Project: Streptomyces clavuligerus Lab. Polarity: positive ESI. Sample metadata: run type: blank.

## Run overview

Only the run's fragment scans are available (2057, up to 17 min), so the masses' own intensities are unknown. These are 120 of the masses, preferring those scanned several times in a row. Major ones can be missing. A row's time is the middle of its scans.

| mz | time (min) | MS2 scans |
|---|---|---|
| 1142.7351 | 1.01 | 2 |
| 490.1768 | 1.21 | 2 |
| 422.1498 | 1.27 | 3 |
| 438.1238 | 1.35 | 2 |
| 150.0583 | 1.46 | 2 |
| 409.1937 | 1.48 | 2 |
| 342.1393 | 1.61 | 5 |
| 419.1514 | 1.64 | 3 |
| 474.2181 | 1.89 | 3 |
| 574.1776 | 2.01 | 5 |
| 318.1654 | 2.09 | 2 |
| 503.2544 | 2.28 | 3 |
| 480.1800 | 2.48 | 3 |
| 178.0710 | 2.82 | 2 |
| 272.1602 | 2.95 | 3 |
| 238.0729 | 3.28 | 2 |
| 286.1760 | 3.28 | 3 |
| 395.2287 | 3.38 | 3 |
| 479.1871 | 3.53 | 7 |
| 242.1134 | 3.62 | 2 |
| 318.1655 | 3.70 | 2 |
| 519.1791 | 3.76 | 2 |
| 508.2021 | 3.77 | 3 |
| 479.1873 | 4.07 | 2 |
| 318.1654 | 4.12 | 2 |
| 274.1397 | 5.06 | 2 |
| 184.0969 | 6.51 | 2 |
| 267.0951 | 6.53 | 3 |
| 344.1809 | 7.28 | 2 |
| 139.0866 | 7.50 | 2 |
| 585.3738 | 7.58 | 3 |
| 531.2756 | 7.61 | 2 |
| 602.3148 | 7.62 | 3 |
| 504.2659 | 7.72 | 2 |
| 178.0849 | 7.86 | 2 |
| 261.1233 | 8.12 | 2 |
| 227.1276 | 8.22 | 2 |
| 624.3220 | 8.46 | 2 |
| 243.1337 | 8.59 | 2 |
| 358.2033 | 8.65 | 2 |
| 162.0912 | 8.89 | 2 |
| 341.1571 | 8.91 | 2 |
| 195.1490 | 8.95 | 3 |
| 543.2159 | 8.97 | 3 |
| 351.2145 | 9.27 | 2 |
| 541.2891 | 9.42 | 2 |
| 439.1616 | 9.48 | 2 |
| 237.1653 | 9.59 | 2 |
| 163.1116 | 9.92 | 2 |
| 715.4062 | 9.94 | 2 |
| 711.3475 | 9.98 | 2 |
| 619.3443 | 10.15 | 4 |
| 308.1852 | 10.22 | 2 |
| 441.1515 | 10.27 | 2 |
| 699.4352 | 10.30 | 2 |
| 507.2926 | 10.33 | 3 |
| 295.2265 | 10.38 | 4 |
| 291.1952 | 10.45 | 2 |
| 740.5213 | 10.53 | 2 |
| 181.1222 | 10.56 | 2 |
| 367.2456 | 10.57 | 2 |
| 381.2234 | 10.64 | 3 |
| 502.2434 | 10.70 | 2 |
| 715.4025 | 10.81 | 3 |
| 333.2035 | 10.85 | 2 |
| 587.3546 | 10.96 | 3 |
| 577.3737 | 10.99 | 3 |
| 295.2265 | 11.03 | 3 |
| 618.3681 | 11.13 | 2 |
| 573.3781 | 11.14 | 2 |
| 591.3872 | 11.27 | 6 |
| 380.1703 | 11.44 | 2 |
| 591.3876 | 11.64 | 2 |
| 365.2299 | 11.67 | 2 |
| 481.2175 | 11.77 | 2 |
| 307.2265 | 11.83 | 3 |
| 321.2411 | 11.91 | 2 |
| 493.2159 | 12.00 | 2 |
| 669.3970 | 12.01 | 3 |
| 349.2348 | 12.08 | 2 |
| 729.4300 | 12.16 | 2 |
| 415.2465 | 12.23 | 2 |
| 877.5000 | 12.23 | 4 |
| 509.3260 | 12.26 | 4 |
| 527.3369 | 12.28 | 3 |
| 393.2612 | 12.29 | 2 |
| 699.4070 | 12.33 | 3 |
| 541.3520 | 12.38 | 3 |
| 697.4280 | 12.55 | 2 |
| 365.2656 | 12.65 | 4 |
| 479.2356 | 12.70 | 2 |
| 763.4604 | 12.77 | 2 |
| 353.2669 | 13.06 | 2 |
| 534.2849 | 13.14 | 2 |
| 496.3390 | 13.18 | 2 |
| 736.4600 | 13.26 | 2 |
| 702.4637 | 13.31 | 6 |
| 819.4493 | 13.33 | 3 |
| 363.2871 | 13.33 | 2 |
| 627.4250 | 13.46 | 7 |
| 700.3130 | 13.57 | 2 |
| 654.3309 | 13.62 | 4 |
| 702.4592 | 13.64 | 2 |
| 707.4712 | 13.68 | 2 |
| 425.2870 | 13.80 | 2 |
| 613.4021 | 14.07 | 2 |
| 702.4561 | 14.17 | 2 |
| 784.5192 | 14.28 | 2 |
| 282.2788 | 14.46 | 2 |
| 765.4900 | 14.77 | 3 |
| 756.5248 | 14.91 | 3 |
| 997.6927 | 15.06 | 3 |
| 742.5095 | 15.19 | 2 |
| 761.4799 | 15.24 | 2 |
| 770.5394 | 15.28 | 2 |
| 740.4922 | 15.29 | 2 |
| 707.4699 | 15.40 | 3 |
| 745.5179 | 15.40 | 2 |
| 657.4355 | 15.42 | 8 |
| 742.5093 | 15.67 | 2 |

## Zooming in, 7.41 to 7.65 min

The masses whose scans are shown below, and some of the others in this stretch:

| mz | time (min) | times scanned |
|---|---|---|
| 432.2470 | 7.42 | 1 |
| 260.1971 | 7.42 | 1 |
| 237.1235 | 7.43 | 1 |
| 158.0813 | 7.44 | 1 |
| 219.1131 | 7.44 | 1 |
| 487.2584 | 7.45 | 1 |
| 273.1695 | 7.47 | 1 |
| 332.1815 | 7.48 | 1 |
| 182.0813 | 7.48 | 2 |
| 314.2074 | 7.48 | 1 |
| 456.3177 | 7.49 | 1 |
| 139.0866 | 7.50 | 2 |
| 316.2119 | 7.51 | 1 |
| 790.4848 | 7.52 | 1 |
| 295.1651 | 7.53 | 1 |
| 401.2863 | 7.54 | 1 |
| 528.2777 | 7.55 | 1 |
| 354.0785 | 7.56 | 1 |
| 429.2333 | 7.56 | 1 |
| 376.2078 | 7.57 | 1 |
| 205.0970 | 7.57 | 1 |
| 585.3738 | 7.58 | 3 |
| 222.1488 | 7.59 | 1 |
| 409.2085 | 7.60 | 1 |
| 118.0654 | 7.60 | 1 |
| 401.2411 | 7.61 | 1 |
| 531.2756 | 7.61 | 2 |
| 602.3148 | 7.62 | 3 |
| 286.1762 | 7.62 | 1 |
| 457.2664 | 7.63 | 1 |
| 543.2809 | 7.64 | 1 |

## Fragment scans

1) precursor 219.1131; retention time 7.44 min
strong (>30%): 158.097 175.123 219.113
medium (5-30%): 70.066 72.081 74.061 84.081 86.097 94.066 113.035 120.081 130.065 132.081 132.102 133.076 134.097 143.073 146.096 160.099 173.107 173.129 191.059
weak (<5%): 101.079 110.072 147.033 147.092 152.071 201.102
Ion formula C12H15N2O2+; adduct and structure open.
Assigned peaks:
- 70.066: C4H8N+ loss of C8H7NO2
- 72.081: C4H10N+ loss of C8H5NO2
- 74.061: C3H8NO+ loss of C9H7NO
- 84.081: C5H10N+ loss of C7H5NO2
- 94.066: C6H8N+ loss of C6H7NO2
- 113.035: C4H5N2O2+ loss of C8H10
- 120.081: C8H10N+ loss of C4H5NO2
- 130.065: C9H8N+ loss of C3H7NO2
- 132.081: C9H10N+ loss of C3H5NO2
- 133.076: C8H9N2+ loss of C4H6O2
- 134.097: C9H12N+ loss of C3H3NO2
- 143.073: C10H9N+•
- 146.096: C10H12N+ loss of C2H3NO2
- 147.092: C9H11N2+ loss of C3H4O2
- 152.071: C8H10NO2+ loss of C4H5N
- 158.097: C11H12N+ loss of CH3NO2
- 173.107: C11H13N2+ loss of CH2O2
- 175.123: C11H15N2+ loss of CO2
- 201.102: C12H13N2O+ loss of H2O
- 219.113: C12H15N2O2+ (precursor)

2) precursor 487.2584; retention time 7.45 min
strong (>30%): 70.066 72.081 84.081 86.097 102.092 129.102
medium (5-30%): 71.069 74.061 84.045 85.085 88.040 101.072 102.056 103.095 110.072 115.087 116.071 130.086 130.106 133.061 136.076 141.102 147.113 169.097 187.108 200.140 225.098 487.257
Tentative composition C21H36N5O8+. What was isolated is the M+1 isotope of that ion.

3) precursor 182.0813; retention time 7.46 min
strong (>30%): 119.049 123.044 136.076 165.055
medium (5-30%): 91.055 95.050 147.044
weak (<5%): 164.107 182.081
Ion formula C9H12NO3+; adduct and structure open. Likely class: Carboxylic acids and derivatives.
Assigned peaks:
- 91.055: C7H7+ loss of C2H5NO3
- 95.050: C6H7O+ loss of C3H5NO2
- 119.049: C8H7O+ loss of CH5NO2
- 123.044: C7H7O2+ loss of C2H5NO
- 136.076: C8H10NO+ loss of CH2O2
- 147.044: C9H7O2+ loss of H2O + NH3
- 165.055: C9H9O3+ loss of NH3
- 182.081: C9H12NO3+ (precursor)

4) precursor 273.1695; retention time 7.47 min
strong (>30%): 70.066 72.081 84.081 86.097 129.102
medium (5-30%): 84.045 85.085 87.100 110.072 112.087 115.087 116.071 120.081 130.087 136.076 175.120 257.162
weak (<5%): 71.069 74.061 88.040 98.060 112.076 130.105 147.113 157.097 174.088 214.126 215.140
Small ions: 136.076 C8H10NO+, 129.102 C6H13N2O+, 120.081 C8H10N+, 115.087 C5H11N2O+, 112.087 C5H10N3+, 110.072 C5H8N3+, 86.097 C5H12N+, 84.081 C5H10N+, 84.045 C4H6NO+, 72.081 C4H10N+, 70.066 C4H8N+.

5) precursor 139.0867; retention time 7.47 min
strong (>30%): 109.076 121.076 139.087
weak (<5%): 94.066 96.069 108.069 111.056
Ion formula C7H11N2O+; adduct and structure open.
Assigned peaks:
- 109.076: C6H9N2+ loss of CH2O
- 121.076: C7H9N2+ loss of H2O
- 139.087: C7H11N2O+ (precursor)

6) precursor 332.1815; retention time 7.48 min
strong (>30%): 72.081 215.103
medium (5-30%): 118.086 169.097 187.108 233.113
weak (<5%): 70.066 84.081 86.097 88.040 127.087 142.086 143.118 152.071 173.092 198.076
Tentatively Val-Asp-Val, CC(C)C(N)C(=O)NC(CC(=O)O)C(=O)NC(C(=O)O)C(C)C or a related isomer (C14H25N3O6, [M+H]+).
Assigned peaks:
- 72.081: C4H10N+
- 86.097: C5H12N+
- 118.086: C5H12NO2+
- 152.071: C8H10NO2+ loss of C6H16N2O4
- 169.097: C8H13N2O2+ loss of C6H13NO4
- 187.108: C8H15N2O3+ loss of C6H11NO3
- 198.076: C9H12NO4+ loss of C5H14N2O2
- 215.103: C9H15N2O4+ loss of C5H11NO2
- 233.113: C9H17N2O5+ loss of C5H9NO

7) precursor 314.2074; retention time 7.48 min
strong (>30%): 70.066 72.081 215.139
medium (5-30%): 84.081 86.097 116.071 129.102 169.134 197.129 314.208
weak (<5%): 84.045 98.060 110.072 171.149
C15H28N3O4+; most likely C15H27N3O4 as [M+H]+. No structure assigned. Likely class: Carboxylic acids and derivatives.
Possible structures for C15H27N3O4 [M+H]+ (probability):
- 0.22 Val-Pro-Val, CC(C)C(N)C(=O)N1CCCC1C(=O)NC(C(=O)O)C(C)C
- 0.08 Pro-Val-Val, CC(C)C(NC(=O)C(NC(=O)C1CCCN1)C(C)C)C(=O)O
- 0.06 Val-Val-Pro, CC(C)C(N)C(=O)NC(C(=O)N1CCCC1C(=O)O)C(C)C
- 0.64 something else
Assigned peaks:
- 70.066: C4H8N+
- 72.081: C4H10N+
- 84.081: C5H10N+
- 86.097: C5H12N+
- 116.071: C5H10NO2+ loss of C10H18N2O2
- 129.102: C6H13N2O+ loss of C9H15NO3
- 169.134: C9H17N2O+ loss of C6H11NO3
- 197.129: C10H17N2O2+ loss of C5H11NO2
- 215.139: C10H19N2O3+ loss of C5H9NO
- 314.208: C15H28N3O4+ (precursor)

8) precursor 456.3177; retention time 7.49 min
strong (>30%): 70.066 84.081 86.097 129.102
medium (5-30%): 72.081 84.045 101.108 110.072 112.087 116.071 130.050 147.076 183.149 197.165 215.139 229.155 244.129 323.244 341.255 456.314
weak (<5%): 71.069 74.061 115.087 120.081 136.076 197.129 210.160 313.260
C22H42N5O5+; most likely C22H41N5O5 as [M+H]+. No structure assigned.
Possible structures for C22H41N5O5 [M+H]+ (probability):
- 0.07 CC(C)CC(NC(=O)C(NC(=O)C(N)CCCCN)C(C)C)C(=O)N1CCCC1C(=O)O (in silico)
- 0.06 CCC(C)C(NC(=O)C(NC(=O)C(N)CCCCN)C(C)C)C(=O)N1CCCC1C(=O)O (in silico)
- 0.87 something else
Assigned peaks:
- 70.066: C4H8N+
- 72.081: C4H10N+
- 84.045: C4H6NO+
- 84.081: C5H10N+
- 86.097: C5H12N+
- 101.108: C5H13N2+
- 110.072: C5H8N3+
- 112.087: C5H10N3+
- 115.087: C5H11N2O+
- 116.071: C5H10NO2+
- 120.081: C8H10N+
- 129.102: C6H13N2O+
- 130.050: C5H8NO3+
- 147.076: C5H11N2O3+
- 183.149: C10H19N2O+
- 197.129: C10H17N2O2+
- 197.165: C11H21N2O+
- 215.139: C10H19N2O3+
- 229.155: C11H21N2O3+
- 244.129: C10H18N3O4+
- 313.260: C16H33N4O2+ loss of C6H9NO3
- 323.244: C17H31N4O2+ loss of C5H11NO3
- 341.255: C17H33N4O3+ loss of C5H9NO2
- 456.314: C22H42N5O5+ (precursor)

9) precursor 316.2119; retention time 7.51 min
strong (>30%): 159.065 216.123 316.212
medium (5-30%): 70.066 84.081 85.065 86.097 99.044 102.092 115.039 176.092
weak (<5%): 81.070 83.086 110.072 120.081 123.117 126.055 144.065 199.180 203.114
[M+H]+ of C16H29NO5; best candidate, uncertain: COC(=O)CCC(=O)OCCN1C(C)(C)CC(O)CC1(C)C.
Possible structures for C16H29NO5 [M+H]+ (probability):
- 0.64 COC(=O)CCC(=O)OCCN1C(C)(C)CC(O)CC1(C)C
- 0.06 C=C(CC(=O)OC)OOCCN1C(C)(C)CC(O)CC1(C)C
- 0.03 COC(=O)CCC(=O)OCCN1C(C)(C)CCC(O)C1(C)C
- 0.27 something else
Assigned peaks:
- 70.066: C4H8N+
- 81.070: C6H9+
- 84.081: C5H10N+
- 85.065: C5H9O+
- 86.097: C5H12N+
- 99.044: C5H7O2+
- 102.092: C5H12NO+
- 115.039: C5H7O3+
- 123.117: C9H15+ loss of C7H15NO5
- 144.065: C6H10NO3+ loss of C10H20O2
- 159.065: C7H11O4+ loss of C9H19NO
- 176.092: C7H14NO4+ loss of C9H16O
- 216.123: C10H18NO4+ loss of C6H12O
- 316.212: C16H30NO5+ (precursor)

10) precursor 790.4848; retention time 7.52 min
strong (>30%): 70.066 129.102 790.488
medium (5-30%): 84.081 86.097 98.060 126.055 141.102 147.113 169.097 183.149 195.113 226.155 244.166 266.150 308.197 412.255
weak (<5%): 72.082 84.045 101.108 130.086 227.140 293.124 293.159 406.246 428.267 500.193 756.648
Small ions: 169.097 C8H13N2O2+, 147.113 C6H15N2O2+, 141.102 C7H13N2O+, 129.102 C6H13N2O+, 126.055 C6H8NO2+, 98.060 C5H8NO+, 86.097 C5H12N+, 84.081 C5H10N+, 70.066 C4H8N+.

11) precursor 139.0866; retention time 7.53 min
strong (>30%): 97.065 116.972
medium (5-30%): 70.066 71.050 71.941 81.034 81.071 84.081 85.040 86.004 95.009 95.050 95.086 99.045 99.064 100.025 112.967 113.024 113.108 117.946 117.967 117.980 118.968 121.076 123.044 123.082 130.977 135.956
Tentative composition C7H11N2O+.

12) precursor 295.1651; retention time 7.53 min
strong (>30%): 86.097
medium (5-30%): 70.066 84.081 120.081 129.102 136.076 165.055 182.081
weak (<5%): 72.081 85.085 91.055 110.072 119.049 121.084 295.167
H-Leu-Tyr-OH, CC(C)CC(N)C(=O)NC(Cc1ccc(O)cc1)C(=O)O or a close isomer (C15H22N2O4, [M+H]+). Likely class: Carboxylic acids and derivatives.
Possible structures for C15H22N2O4 [M+H]+ (probability):
- 0.46 H-Leu-Tyr-OH, CC(C)CC(N)C(=O)NC(Cc1ccc(O)cc1)C(=O)O
- 0.07 Ile-Tyr, CCC(C)C(N)C(=O)NC(Cc1ccc(O)cc1)C(=O)O
- 0.47 something else
Assigned peaks:
- 70.066: C4H8N+
- 84.081: C5H10N+
- 86.097: C5H12N+
- 120.081: C8H10N+ loss of C7H13NO4
- 129.102: C6H13N2O+ loss of C9H10O3
- 136.076: C8H10NO+ loss of C7H13NO3
- 165.055: C9H9O3+ loss of C6H14N2O
- 182.081: C9H12NO3+ loss of C6H11NO
- 295.167: C15H23N2O4+ (precursor)

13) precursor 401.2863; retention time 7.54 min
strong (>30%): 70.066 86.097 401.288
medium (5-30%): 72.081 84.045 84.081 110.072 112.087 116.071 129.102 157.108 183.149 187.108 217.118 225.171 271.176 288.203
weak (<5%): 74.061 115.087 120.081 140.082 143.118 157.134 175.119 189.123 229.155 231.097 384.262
Tentatively Arg-Ile-Ile, CCC(C)C(NC(=O)C(NC(=O)C(N)CCCN=C(N)N)C(C)CC)C(=O)O or a related isomer (C18H36N6O4, [M+H]+). Likely class: Polypeptides.
Possible structures for C18H36N6O4 [M+H]+ (probability):
- 0.11 Arg-Ile-Ile, CCC(C)C(NC(=O)C(NC(=O)C(N)CCCN=C(N)N)C(C)CC)C(=O)O
- 0.05 Arg-Leu-Ile, CCC(C)C(NC(=O)C(CC(C)C)NC(=O)C(N)CCCN=C(N)N)C(=O)O
- 0.04 Arg-Leu-Leu, CC(C)CC(NC(=O)C(CC(C)C)NC(=O)C(N)CCCN=C(N)N)C(=O)O
- 0.04 Arg-Ile-Leu, CCC(C)C(NC(=O)C(N)CCCN=C(N)N)C(=O)NC(CC(C)C)C(=O)O
- 0.76 something else
Assigned peaks:
- 70.066: C4H8N+
- 72.081: C4H10N+
- 84.045: C4H6NO+
- 84.081: C5H10N+
- 86.097: C5H12N+
- 110.072: C5H8N3+
- 112.087: C5H10N3+
- 115.087: C5H11N2O+
- 116.071: C5H10NO2+
- 129.102: C6H13N2O+
- 157.108: C6H13N4O+
- 157.134: C8H17N2O+
- 175.119: C6H15N4O2+
- 183.149: C10H19N2O+
- 187.108: C8H15N2O3+
- 217.118: C9H17N2O4+ loss of C9H20N4
- 225.171: C11H21N4O+ loss of C7H16N2O3
- 271.176: C12H23N4O3+ loss of C6H14N2O
- 288.203: C12H26N5O3+ loss of C6H11NO
- 401.288: C18H37N6O4+ (precursor)

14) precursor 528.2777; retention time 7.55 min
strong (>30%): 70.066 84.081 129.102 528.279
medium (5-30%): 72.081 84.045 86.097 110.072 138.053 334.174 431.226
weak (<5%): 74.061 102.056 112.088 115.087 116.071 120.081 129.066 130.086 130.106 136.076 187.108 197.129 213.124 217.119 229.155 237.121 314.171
Small ions: 136.076 C8H10NO+, 129.102 C6H13N2O+, 129.066 C5H9N2O2+, 116.071 C5H10NO2+, 115.087 C5H11N2O+, 110.072 C5H8N3+, 102.056 C4H8NO2+, 86.097 C5H12N+, 84.081 C5H10N+, 84.045 C4H6NO+, 74.061 C3H8NO+, 72.081 C4H10N+, 70.066 C4H8N+.

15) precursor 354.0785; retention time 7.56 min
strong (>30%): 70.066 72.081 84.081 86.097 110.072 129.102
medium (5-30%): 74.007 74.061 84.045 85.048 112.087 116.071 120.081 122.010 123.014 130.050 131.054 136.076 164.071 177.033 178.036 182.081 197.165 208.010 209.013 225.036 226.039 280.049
Formula candidates: C14H17ClN5O2S+, score 0.43; C11H20N3O6S2+, score 0.19. Small ions: 136.076 C8H10NO+, 130.050 C5H8NO3+, 129.102 C6H13N2O+, 120.081 C8H10N+, 116.071 C5H10NO2+, 112.087 C5H10N3+, 110.072 C5H8N3+, 86.097 C5H12N+, 84.081 C5H10N+, 84.045 C4H6NO+, 74.061 C3H8NO+, 72.081 C4H10N+, 70.066 C4H8N+.

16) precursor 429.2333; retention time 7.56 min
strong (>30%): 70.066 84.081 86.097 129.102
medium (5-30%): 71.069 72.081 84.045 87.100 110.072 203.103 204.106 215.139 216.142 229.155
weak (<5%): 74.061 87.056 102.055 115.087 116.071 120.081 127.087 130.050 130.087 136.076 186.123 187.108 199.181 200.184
C19H33N4O7+; most likely C19H32N4O7 as [M+H]+. No structure assigned.
Assigned peaks:
- 70.066: C4H8N+
- 72.081: C4H10N+
- 84.045: C4H6NO+
- 84.081: C5H10N+
- 86.097: C5H12N+
- 110.072: C5H8N3+
- 129.102: C6H13N2O+
- 203.103: C8H15N2O4+
- 215.139: C10H19N2O3+
- 229.155: C11H21N2O3+

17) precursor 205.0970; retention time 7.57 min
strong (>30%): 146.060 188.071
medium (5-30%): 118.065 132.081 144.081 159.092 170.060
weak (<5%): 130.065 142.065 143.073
Level 2: Tryptophan | C11H12N2O2 | [M+H]+ | NC(Cc1c[nH]c2ccccc12)C(=O)O The isomer O=C(O)CNCc1c[nH]c2ccccc12 fits about as well. Class: Indoles and derivatives.
Assigned peaks:
- 118.065: C8H8N+ loss of C3H5NO2
- 130.065: C9H8N+ loss of C2H5NO2
- 132.081: C9H10N+ loss of C2H3NO2
- 142.065: C10H8N+ loss of CH5NO2
- 144.081: C10H10N+ loss of CH3NO2
- 146.060: C9H8NO+ loss of C2H5NO
- 159.092: C10H11N2+ loss of CH2O2
- 170.060: C11H8NO+ loss of H2O + NH3
- 188.071: C11H10NO2+ loss of NH3

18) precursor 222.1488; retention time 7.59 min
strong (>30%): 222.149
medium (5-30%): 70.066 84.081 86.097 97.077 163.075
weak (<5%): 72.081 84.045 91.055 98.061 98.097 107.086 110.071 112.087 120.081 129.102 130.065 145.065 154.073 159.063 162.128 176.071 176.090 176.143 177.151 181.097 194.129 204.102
Ion formula C13H20NO2+; adduct and structure open.
Assigned peaks:
- 70.066: C4H8N+ loss of C9H12O2
- 72.081: C4H10N+ loss of C9H10O2
- 84.045: C4H6NO+ loss of C9H14O
- 84.081: C5H10N+ loss of C8H10O2
- 86.097: C5H12N+ loss of C8H8O2
- 91.055: C7H7+ loss of C6H13NO2
- 98.061: C5H8NO+ loss of C8H12O
- 98.097: C6H12N+ loss of C7H8O2
- 107.086: C8H11+ loss of C5H9NO2
- 120.081: C8H10N+ loss of C5H10O2
- 145.065: C10H9O+
- 162.128: C11H16N+ loss of C2H4O2
- 163.075: C10H11O2+ loss of C3H9N
- 176.143: C12H18N+ loss of CH2O2
- 177.151: C12H19N+•
- 222.149: C13H20NO2+ (precursor)

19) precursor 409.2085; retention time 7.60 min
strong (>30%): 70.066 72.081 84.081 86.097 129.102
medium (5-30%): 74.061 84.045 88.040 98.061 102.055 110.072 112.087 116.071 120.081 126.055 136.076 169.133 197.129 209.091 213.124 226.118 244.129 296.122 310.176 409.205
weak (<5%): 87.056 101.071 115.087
[M+H]+ of C19H28N4O6; probably Asp-Lys-Phe, NCCCCC(NC(=O)C(N)CC(=O)O)C(=O)NC(Cc1ccccc1)C(=O)O or a near isomer. Likely class: Polypeptides.
Assigned peaks:
- 70.066: C4H8N+
- 72.081: C4H10N+
- 74.061: C3H8NO+
- 84.045: C4H6NO+
- 84.081: C5H10N+
- 86.097: C5H12N+
- 87.056: C3H7N2O+
- 88.040: C3H6NO2+
- 98.061: C5H8NO+
- 101.071: C4H9N2O+
- 102.055: C4H8NO2+
- 110.072: C5H8N3+
- 112.087: C5H10N3+
- 115.087: C5H11N2O+
- 116.071: C5H10NO2+
- 120.081: C8H10N+
- 126.055: C6H8NO2+
- 129.102: C6H13N2O+
- 136.076: C8H10NO+
- 169.133: C9H17N2O+
- 197.129: C10H17N2O2+
- 213.124: C10H17N2O3+ loss of C9H12N2O3
- 226.118: C10H16N3O3+ loss of C9H13NO3
- 244.129: C10H18N3O4+ loss of C9H11NO2
- 310.176: C15H24N3O4+ loss of C4H5NO2
- 409.205: C19H29N4O6+ (precursor)

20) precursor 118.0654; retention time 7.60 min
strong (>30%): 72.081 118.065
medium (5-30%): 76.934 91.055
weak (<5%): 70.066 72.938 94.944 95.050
Ion formula C8H8N+; adduct and structure open.

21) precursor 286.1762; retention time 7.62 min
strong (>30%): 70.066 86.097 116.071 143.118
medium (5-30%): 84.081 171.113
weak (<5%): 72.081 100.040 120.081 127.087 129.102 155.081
Tentatively Ala-Val-Pro, CC(N)C(=O)NC(C(=O)N1CCCC1C(=O)O)C(C)C or a related isomer (C13H23N3O4, [M+H]+). Likely class: Carboxylic acids and derivatives.
Assigned peaks:
- 70.066: C4H8N+
- 84.081: C5H10N+
- 86.097: C5H12N+
- 116.071: C5H10NO2+ loss of C8H14N2O2
- 129.102: C6H13N2O+ loss of C7H11NO3
- 143.118: C7H15N2O+ loss of C6H9NO3
- 171.113: C8H15N2O2+ loss of C5H9NO2

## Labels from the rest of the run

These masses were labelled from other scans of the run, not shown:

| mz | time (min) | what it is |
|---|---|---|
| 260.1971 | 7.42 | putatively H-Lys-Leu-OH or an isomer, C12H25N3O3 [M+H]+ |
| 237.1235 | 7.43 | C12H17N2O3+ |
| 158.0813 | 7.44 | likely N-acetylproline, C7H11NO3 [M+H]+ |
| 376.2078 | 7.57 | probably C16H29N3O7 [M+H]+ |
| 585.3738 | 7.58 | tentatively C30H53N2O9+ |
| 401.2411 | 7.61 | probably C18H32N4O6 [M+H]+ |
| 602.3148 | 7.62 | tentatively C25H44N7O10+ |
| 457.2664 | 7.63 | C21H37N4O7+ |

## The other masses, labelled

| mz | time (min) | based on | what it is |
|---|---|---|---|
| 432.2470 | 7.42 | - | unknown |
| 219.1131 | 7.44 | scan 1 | C12H15N2O2+ |
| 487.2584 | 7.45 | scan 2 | perhaps an isotope peak of C21H36N5O8+ |
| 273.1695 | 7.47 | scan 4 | unknown |
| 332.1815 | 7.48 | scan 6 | tentatively Val-Asp-Val or an isomer, C14H25N3O6 [M+H]+ |
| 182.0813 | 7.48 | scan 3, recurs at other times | C9H12NO3+ (perhaps background, or a peak's tail) |
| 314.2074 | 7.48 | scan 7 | probably C15H27N3O4 [M+H]+ |
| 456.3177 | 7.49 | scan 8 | probably C22H41N5O5 [M+H]+ |
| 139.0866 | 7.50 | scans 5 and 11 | C7H11N2O+ |
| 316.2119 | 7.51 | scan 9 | tentatively COC(=O)CCC(=O)OCCN1C(C)(C)CC(O)CC1(C)C, C16H29NO5 [M+H]+, usually a lab contaminant |
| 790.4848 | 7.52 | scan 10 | unknown |
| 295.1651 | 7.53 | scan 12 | H-Leu-Tyr-OH or an isomer, C15H22N2O4 [M+H]+ |
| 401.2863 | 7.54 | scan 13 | tentatively Arg-Ile-Ile or an isomer, C18H36N6O4 [M+H]+ |
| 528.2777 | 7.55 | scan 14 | unknown |
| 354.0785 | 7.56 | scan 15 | unknown |
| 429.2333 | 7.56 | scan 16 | probably C19H32N4O7 [M+H]+ |
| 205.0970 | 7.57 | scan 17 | putatively Tryptophan or an isomer, C11H12N2O2 [M+H]+ |
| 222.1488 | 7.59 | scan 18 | C13H20NO2+ |
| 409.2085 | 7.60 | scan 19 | likely Asp-Lys-Phe or an isomer, C19H28N4O6 [M+H]+ |
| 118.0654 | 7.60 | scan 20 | probably C8H8N+ |
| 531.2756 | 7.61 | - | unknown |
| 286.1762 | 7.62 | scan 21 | tentatively Ala-Val-Pro or an isomer, C13H23N3O4 [M+H]+ |
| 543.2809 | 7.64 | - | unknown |